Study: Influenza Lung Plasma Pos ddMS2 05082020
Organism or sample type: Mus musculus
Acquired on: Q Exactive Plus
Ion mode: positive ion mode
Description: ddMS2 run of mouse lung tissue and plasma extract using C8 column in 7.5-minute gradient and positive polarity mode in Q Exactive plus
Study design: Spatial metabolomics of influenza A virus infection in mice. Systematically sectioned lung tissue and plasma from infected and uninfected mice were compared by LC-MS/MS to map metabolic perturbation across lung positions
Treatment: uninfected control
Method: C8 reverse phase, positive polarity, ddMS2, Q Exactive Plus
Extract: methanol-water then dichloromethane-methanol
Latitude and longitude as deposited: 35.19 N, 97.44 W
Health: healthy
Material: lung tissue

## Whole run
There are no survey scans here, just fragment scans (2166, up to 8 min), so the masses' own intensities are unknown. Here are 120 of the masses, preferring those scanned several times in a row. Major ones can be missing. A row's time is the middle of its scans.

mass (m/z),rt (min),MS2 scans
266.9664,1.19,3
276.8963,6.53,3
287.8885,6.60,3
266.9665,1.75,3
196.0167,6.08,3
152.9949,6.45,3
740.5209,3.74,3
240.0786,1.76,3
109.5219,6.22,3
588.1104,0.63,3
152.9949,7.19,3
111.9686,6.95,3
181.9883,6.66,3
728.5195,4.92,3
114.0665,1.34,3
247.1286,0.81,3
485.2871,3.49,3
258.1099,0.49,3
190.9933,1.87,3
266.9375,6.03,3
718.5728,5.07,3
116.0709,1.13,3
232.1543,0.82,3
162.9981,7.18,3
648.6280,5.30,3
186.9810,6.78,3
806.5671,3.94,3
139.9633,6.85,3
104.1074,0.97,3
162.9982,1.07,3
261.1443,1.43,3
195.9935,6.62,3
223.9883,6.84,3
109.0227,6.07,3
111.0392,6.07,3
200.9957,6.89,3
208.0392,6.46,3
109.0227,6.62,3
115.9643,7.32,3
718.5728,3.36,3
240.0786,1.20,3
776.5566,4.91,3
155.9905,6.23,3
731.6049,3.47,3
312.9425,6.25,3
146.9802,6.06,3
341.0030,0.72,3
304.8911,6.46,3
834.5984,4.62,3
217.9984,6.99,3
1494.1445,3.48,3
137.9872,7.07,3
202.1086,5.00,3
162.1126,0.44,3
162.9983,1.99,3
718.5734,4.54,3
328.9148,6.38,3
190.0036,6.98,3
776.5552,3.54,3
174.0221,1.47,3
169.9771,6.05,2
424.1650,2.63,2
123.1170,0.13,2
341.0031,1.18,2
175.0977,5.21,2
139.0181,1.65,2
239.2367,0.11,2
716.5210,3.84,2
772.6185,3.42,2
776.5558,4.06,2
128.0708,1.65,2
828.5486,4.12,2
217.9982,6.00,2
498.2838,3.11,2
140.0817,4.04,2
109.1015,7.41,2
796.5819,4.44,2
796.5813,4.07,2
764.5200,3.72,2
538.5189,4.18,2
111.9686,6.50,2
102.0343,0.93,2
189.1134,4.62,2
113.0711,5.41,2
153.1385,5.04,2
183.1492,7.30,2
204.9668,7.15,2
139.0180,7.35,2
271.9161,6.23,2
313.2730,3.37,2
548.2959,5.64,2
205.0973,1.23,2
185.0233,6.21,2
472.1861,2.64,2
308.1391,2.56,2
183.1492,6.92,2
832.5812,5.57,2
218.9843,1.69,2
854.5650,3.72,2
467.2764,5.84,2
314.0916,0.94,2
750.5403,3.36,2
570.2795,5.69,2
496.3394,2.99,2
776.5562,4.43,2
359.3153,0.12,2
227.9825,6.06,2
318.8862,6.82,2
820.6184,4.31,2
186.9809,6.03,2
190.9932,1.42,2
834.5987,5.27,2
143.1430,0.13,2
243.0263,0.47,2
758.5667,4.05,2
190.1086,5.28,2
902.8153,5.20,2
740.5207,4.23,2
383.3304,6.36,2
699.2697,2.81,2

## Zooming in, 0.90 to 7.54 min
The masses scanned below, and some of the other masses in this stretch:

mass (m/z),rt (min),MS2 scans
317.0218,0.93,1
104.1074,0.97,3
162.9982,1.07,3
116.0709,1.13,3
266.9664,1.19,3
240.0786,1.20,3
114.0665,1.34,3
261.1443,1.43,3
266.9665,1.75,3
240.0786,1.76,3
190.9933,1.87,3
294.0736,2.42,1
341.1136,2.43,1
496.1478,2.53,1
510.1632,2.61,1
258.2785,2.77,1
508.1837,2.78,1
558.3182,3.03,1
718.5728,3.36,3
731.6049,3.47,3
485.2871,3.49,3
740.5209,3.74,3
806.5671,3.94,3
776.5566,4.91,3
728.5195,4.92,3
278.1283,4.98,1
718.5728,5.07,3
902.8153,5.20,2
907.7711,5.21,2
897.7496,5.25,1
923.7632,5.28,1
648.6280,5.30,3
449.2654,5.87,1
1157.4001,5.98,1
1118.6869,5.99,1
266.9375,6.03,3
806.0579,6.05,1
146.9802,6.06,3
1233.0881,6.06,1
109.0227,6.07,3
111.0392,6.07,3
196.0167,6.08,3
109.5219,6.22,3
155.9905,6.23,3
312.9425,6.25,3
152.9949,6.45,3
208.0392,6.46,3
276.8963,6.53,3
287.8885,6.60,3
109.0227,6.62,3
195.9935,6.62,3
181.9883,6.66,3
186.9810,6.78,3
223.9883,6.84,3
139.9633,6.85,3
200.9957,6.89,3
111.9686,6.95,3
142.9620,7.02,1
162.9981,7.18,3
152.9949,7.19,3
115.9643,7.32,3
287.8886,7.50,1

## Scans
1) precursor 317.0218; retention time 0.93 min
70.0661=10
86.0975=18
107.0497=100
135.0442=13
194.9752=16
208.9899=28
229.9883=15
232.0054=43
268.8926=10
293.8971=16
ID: By mass alone: 107.0497 C7H7O+, 86.0975 C5H12N+, 70.0661 C4H8N+. Often a marker: 86.0975 (leucine or isoleucine immonium); isomers are possible. No formula scored well. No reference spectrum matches.

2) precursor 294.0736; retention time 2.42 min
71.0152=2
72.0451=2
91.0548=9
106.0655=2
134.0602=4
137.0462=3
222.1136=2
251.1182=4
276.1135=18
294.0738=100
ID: By mass alone: 106.0655 C7H8N+, 91.0548 C7H7+, 72.0451 C3H6NO+. Often a marker: 91.0548 (benzyl or tropylium); isomers are possible. No formula scored well. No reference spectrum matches.

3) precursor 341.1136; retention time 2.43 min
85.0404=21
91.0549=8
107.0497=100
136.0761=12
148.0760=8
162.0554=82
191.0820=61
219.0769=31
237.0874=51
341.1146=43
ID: Likely formula C18H16N2O5 ([M+H]+, ion C18H17N2O5+). (p = 0.75).
Peak formulas, by exact mass: 85.0404 C3H5N2O+ | 91.0549 C7H7+ | 107.0497 C7H7O+ | 136.0761 C8H10NO+ | 148.0760 C9H10NO+ | 162.0554 C9H8NO2+ | 191.0820 C10H11N2O2+ | 219.0769 C11H11N2O3+ | 237.0874 C11H13N2O4+ | 341.1146 C18H17N2O5+ (precursor)
Candidates for C18H16N2O5 [M+H]+, with the chance of each: O=C(CN1C(=O)NC(Cc2ccc(O)cc2)C1=O)c1ccc(O)cc1 (in silico): 0.17 | something else: 0.83

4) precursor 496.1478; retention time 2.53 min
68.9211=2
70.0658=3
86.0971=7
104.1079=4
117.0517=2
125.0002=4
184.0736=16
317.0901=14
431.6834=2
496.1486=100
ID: By mass alone: 104.1079 C5H14NO+, 86.0971 C5H12N+, 70.0658 C4H8N+. Often a marker: 104.1079 (choline), 70.0658 (proline immonium); isomers are possible. No formula scored well. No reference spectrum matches.

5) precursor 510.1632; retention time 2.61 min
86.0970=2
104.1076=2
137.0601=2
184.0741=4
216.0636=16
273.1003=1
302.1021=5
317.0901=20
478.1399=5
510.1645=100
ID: Likely formula C27H25N3O6 ([M+Na]+, ion C27H25N3NaO6+). (p = 0.76).
Peak formulas, by exact mass: 86.0970 C5H12N+ | 104.1076 C5H14NO+ | 137.0601 C8H9O2+ | 273.1003 C16H14N2NaO+ | 302.1021 C14H17NNaO5+ | 317.0901 C17H14N2NaO3+ | 478.1399 C26H21N3NaO5+ (CH4O lost) | 510.1645 C27H25N3NaO6+ (precursor)

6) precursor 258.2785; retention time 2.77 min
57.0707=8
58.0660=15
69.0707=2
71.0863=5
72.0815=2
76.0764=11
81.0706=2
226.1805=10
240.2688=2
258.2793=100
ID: Best ion formula, uncertain: C16H36NO+. (p = 0.69).
Peak formulas, by exact mass: 57.0707 C4H9+ | 58.0660 C3H8N+ | 69.0707 C5H9+ | 71.0863 C5H11+ | 72.0815 C4H10N+ | 76.0764 C3H10NO+ | 81.0706 C6H9+ | 240.2688 C16H34N+ (H2O lost) | 258.2793 C16H36NO+ (precursor)

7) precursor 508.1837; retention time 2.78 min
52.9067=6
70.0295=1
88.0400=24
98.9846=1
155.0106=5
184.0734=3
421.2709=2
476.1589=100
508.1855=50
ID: Likely formula C28H27N3O5 ([M+Na]+, ion C28H27N3NaO5+). Another ion of the same compound would help confirm this. (p = 0.88).
Peak formulas, by exact mass: 88.0400 C3H6NO2+ | 476.1589 C27H23N3NaO4+ (CH4O lost) | 508.1855 C28H27N3NaO5+ (precursor)

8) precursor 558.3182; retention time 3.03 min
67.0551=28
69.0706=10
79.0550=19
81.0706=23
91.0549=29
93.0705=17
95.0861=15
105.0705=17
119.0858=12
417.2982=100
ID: The ion is C28H49NO8P+. (p = 1.00). Class: Glycerophospholipids.
Peak formulas, by exact mass: 67.0551 C5H7+ | 69.0706 C5H9+ | 79.0550 C6H7+ | 81.0706 C6H9+ | 91.0549 C7H7+ | 93.0705 C7H9+ | 95.0861 C7H11+ | 105.0705 C8H9+ | 119.0858 C9H11+

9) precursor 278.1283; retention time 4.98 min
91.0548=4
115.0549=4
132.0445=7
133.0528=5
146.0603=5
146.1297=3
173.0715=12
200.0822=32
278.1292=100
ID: Likely Coelenteramine, Nc1ncc(-c2ccc(O)cc2)nc1Cc1ccccc1 (C17H15N3O, [M+H]+). (p = 0.73). Class: Phenols.
Peak formulas, by exact mass: 91.0548 C7H7+ benzyl/tropylium | 115.0549 C9H7+ | 132.0445 C8H6NO+ | 133.0528 C8H7NO+• | 146.0603 C9H8NO+ | 173.0715 C10H9N2O+ | 200.0822 C11H10N3O+ (*Cc1nc(-c2ccc(O)cc2)cnc1N) | 278.1292 C17H16N3O+ (precursor)
Candidates for C17H15N3O [M+H]+, with the chance of each: Coelenteramine, Nc1ncc(-c2ccc(O)cc2)nc1Cc1ccccc1: 0.73 | something else: 0.27

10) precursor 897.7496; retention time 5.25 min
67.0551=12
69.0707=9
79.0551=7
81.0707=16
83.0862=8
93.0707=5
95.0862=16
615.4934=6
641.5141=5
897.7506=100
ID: By mass alone: 95.0862 C7H11+, 93.0707 C7H9+, 83.0862 C6H11+, 81.0707 C6H9+, 79.0551 C6H7+, 69.0707 C5H9+, 67.0551 C5H7+. No formula scored well. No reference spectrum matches.

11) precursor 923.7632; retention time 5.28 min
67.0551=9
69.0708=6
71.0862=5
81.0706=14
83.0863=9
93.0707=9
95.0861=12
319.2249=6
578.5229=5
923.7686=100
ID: By mass alone: 95.0861 C7H11+, 93.0707 C7H9+, 83.0863 C6H11+, 81.0706 C6H9+, 71.0862 C5H11+, 69.0708 C5H9+, 67.0551 C5H7+. No formula scored well. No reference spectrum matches.

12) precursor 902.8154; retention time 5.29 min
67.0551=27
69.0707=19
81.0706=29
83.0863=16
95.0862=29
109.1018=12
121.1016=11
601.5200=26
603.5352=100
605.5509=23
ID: triacylglycerol; TG 54:3; C57H104O6; [M+NH4]+. Sum composition; the individual chains are not resolved.
Peak formulas, by exact mass: 67.0551 C5H7+ | 69.0707 C5H9+ | 81.0706 C6H9+ | 83.0863 C6H11+ | 95.0862 C7H11+ | 109.1018 C8H13+ | 121.1016 C9H13+ | 601.5200 C39H69O4+ | 603.5352 C39H71O4+ | 605.5509 C39H73O4+

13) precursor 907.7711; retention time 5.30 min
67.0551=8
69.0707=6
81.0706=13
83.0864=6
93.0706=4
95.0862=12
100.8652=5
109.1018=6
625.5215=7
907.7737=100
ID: Comes out with scan 12, and together they fit one molecule, C57H104O6, as [M+NH4]+ there and [M+Na]+ here. That would make the ion C57H104NaO6+.
Peak formulas, by exact mass: 67.0551 C5H7+ | 69.0707 C5H9+ | 81.0706 C6H9+ | 83.0864 C6H11+ | 93.0706 C7H9+ | 95.0862 C7H11+ | 109.1018 C8H13+ | 907.7737 C57H104NaO6+ (precursor)

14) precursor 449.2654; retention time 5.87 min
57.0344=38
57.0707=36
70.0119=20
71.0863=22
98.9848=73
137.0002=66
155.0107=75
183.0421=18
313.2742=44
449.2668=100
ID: By mass alone: 71.0863 C5H11+, 57.0707 C4H9+, 57.0344 C3H5O+. Ranked ion formulas (unconfirmed): C22H42O7P+ 0.34. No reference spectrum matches.

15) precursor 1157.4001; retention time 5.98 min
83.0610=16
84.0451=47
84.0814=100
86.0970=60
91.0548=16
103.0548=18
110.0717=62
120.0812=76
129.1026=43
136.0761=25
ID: By mass alone: 120.0812 C8H10N+, 110.0717 C5H8N3+, 103.0548 C8H7+, 91.0548 C7H7+, 86.0970 C5H12N+, 84.0814 C5H10N+, 84.0451 C4H6NO+, 83.0610 C4H7N2+. Often a marker: 120.0812 (phenylalanine immonium), 110.0717 (histidine immonium), 91.0548 (benzyl or tropylium); isomers are possible. No formula scored well. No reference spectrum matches.

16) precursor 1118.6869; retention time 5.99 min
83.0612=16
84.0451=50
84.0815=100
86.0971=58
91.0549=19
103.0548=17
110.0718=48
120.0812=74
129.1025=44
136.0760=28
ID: By mass alone: 120.0812 C8H10N+, 110.0718 C5H8N3+, 103.0548 C8H7+, 91.0549 C7H7+, 86.0971 C5H12N+, 84.0815 C5H10N+, 84.0451 C4H6NO+, 83.0612 C4H7N2+. Often a marker: 120.0812 (phenylalanine immonium), 110.0718 (histidine immonium), 91.0549 (benzyl or tropylium); isomers are possible. No formula scored well. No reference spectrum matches.

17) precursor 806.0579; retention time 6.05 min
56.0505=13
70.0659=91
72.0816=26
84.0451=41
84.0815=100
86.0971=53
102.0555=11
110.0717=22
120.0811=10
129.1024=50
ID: By mass alone: 120.0811 C8H10N+, 110.0717 C5H8N3+, 102.0555 C4H8NO2+, 86.0971 C5H12N+, 84.0815 C5H10N+, 84.0451 C4H6NO+, 72.0816 C4H10N+, 70.0659 C4H8N+, 56.0505 C3H6N+. Often a marker: 110.0717 (histidine immonium), 86.0971 (leucine or isoleucine immonium), 84.0815 (lysine or pipecolate immonium); isomers are possible. No formula scored well. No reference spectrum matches.

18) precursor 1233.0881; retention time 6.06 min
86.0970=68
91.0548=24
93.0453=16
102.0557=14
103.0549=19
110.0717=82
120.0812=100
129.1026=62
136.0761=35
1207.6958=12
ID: By mass alone: 120.0812 C8H10N+, 110.0717 C5H8N3+, 103.0549 C8H7+, 102.0557 C4H8NO2+, 93.0453 C5H5N2+, 91.0548 C7H7+, 86.0970 C5H12N+. Often a marker: 120.0812 (phenylalanine immonium), 110.0717 (histidine immonium), 91.0548 (benzyl or tropylium); isomers are possible. No formula scored well. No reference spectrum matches.

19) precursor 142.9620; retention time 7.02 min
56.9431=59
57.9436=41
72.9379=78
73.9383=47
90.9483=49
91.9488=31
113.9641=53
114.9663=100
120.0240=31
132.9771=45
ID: Likely inorganic or metal-containing ion. (p = 0.80)

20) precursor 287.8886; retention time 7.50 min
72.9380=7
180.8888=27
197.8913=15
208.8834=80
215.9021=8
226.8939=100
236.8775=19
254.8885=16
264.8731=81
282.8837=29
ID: Likely inorganic or metal-containing ion. (p = 0.80)

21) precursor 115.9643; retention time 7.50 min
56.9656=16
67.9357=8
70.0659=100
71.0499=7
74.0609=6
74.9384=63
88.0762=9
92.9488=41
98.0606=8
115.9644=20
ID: Probably not a sample metabolite as such: nickel adduct ion, NiC2H4NO+. (p = 0.82)

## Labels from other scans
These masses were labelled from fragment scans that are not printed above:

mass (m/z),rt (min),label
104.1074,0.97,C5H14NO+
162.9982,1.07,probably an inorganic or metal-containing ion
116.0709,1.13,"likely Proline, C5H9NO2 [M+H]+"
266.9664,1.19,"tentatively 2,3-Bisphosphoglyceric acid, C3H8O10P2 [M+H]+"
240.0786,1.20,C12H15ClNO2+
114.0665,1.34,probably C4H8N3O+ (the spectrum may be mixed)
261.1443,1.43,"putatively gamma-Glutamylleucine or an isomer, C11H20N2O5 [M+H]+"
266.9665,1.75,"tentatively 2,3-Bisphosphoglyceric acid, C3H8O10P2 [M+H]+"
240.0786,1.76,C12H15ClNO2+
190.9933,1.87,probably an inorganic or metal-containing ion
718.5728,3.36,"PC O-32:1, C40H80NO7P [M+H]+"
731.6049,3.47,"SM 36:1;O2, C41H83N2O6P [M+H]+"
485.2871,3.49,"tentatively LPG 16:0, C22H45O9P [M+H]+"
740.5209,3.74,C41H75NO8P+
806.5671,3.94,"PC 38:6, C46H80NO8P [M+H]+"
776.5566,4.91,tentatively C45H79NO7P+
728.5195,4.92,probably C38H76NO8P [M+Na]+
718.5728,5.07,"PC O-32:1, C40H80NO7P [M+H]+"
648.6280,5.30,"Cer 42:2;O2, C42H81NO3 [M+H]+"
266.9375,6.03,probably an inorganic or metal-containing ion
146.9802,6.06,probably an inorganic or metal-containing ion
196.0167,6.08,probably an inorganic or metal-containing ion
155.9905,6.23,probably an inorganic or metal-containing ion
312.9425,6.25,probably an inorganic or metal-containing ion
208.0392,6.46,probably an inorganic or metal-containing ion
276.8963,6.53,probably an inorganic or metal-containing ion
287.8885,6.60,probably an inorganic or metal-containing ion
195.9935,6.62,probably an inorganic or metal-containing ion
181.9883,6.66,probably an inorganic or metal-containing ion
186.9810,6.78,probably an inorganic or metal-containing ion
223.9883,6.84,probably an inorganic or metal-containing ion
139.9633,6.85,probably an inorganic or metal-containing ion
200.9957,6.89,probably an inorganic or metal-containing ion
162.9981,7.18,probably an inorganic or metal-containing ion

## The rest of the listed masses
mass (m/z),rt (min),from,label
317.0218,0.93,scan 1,unlabelled
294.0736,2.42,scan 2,unlabelled
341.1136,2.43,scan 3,probably C18H16N2O5 [M+H]+
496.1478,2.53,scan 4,unlabelled
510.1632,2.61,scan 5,probably C27H25N3O6 [M+Na]+
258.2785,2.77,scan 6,tentatively C16H36NO+
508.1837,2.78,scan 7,probably C28H27N3O5 [M+Na]+
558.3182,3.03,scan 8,C28H49NO8P+
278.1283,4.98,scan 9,"likely Coelenteramine, C17H15N3O [M+H]+"
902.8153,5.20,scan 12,"TG 54:3, C57H104O6 [M+NH4]+"
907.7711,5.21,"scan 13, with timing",probably [M+Na]+ of the molecule that gives 902.8153 (TG 54:3)
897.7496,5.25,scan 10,unlabelled
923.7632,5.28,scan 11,unlabelled
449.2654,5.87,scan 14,unlabelled
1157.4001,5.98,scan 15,unlabelled
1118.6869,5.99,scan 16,unlabelled
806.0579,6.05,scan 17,unlabelled
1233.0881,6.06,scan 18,unlabelled
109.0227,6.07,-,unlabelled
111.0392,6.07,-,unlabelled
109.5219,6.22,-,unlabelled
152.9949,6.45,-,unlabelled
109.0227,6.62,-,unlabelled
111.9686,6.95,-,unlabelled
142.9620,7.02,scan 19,probably an inorganic or metal-containing ion
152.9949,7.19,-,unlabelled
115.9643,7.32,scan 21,probably a nickel adduct ion
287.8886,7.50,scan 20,probably an inorganic or metal-containing ion

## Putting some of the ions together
- At 5.20 min, 2 masses probably come from one molecule, TG 54:3 (C57H104O6): 902.8153 [M+NH4]+ and 907.7711 [M+Na]+.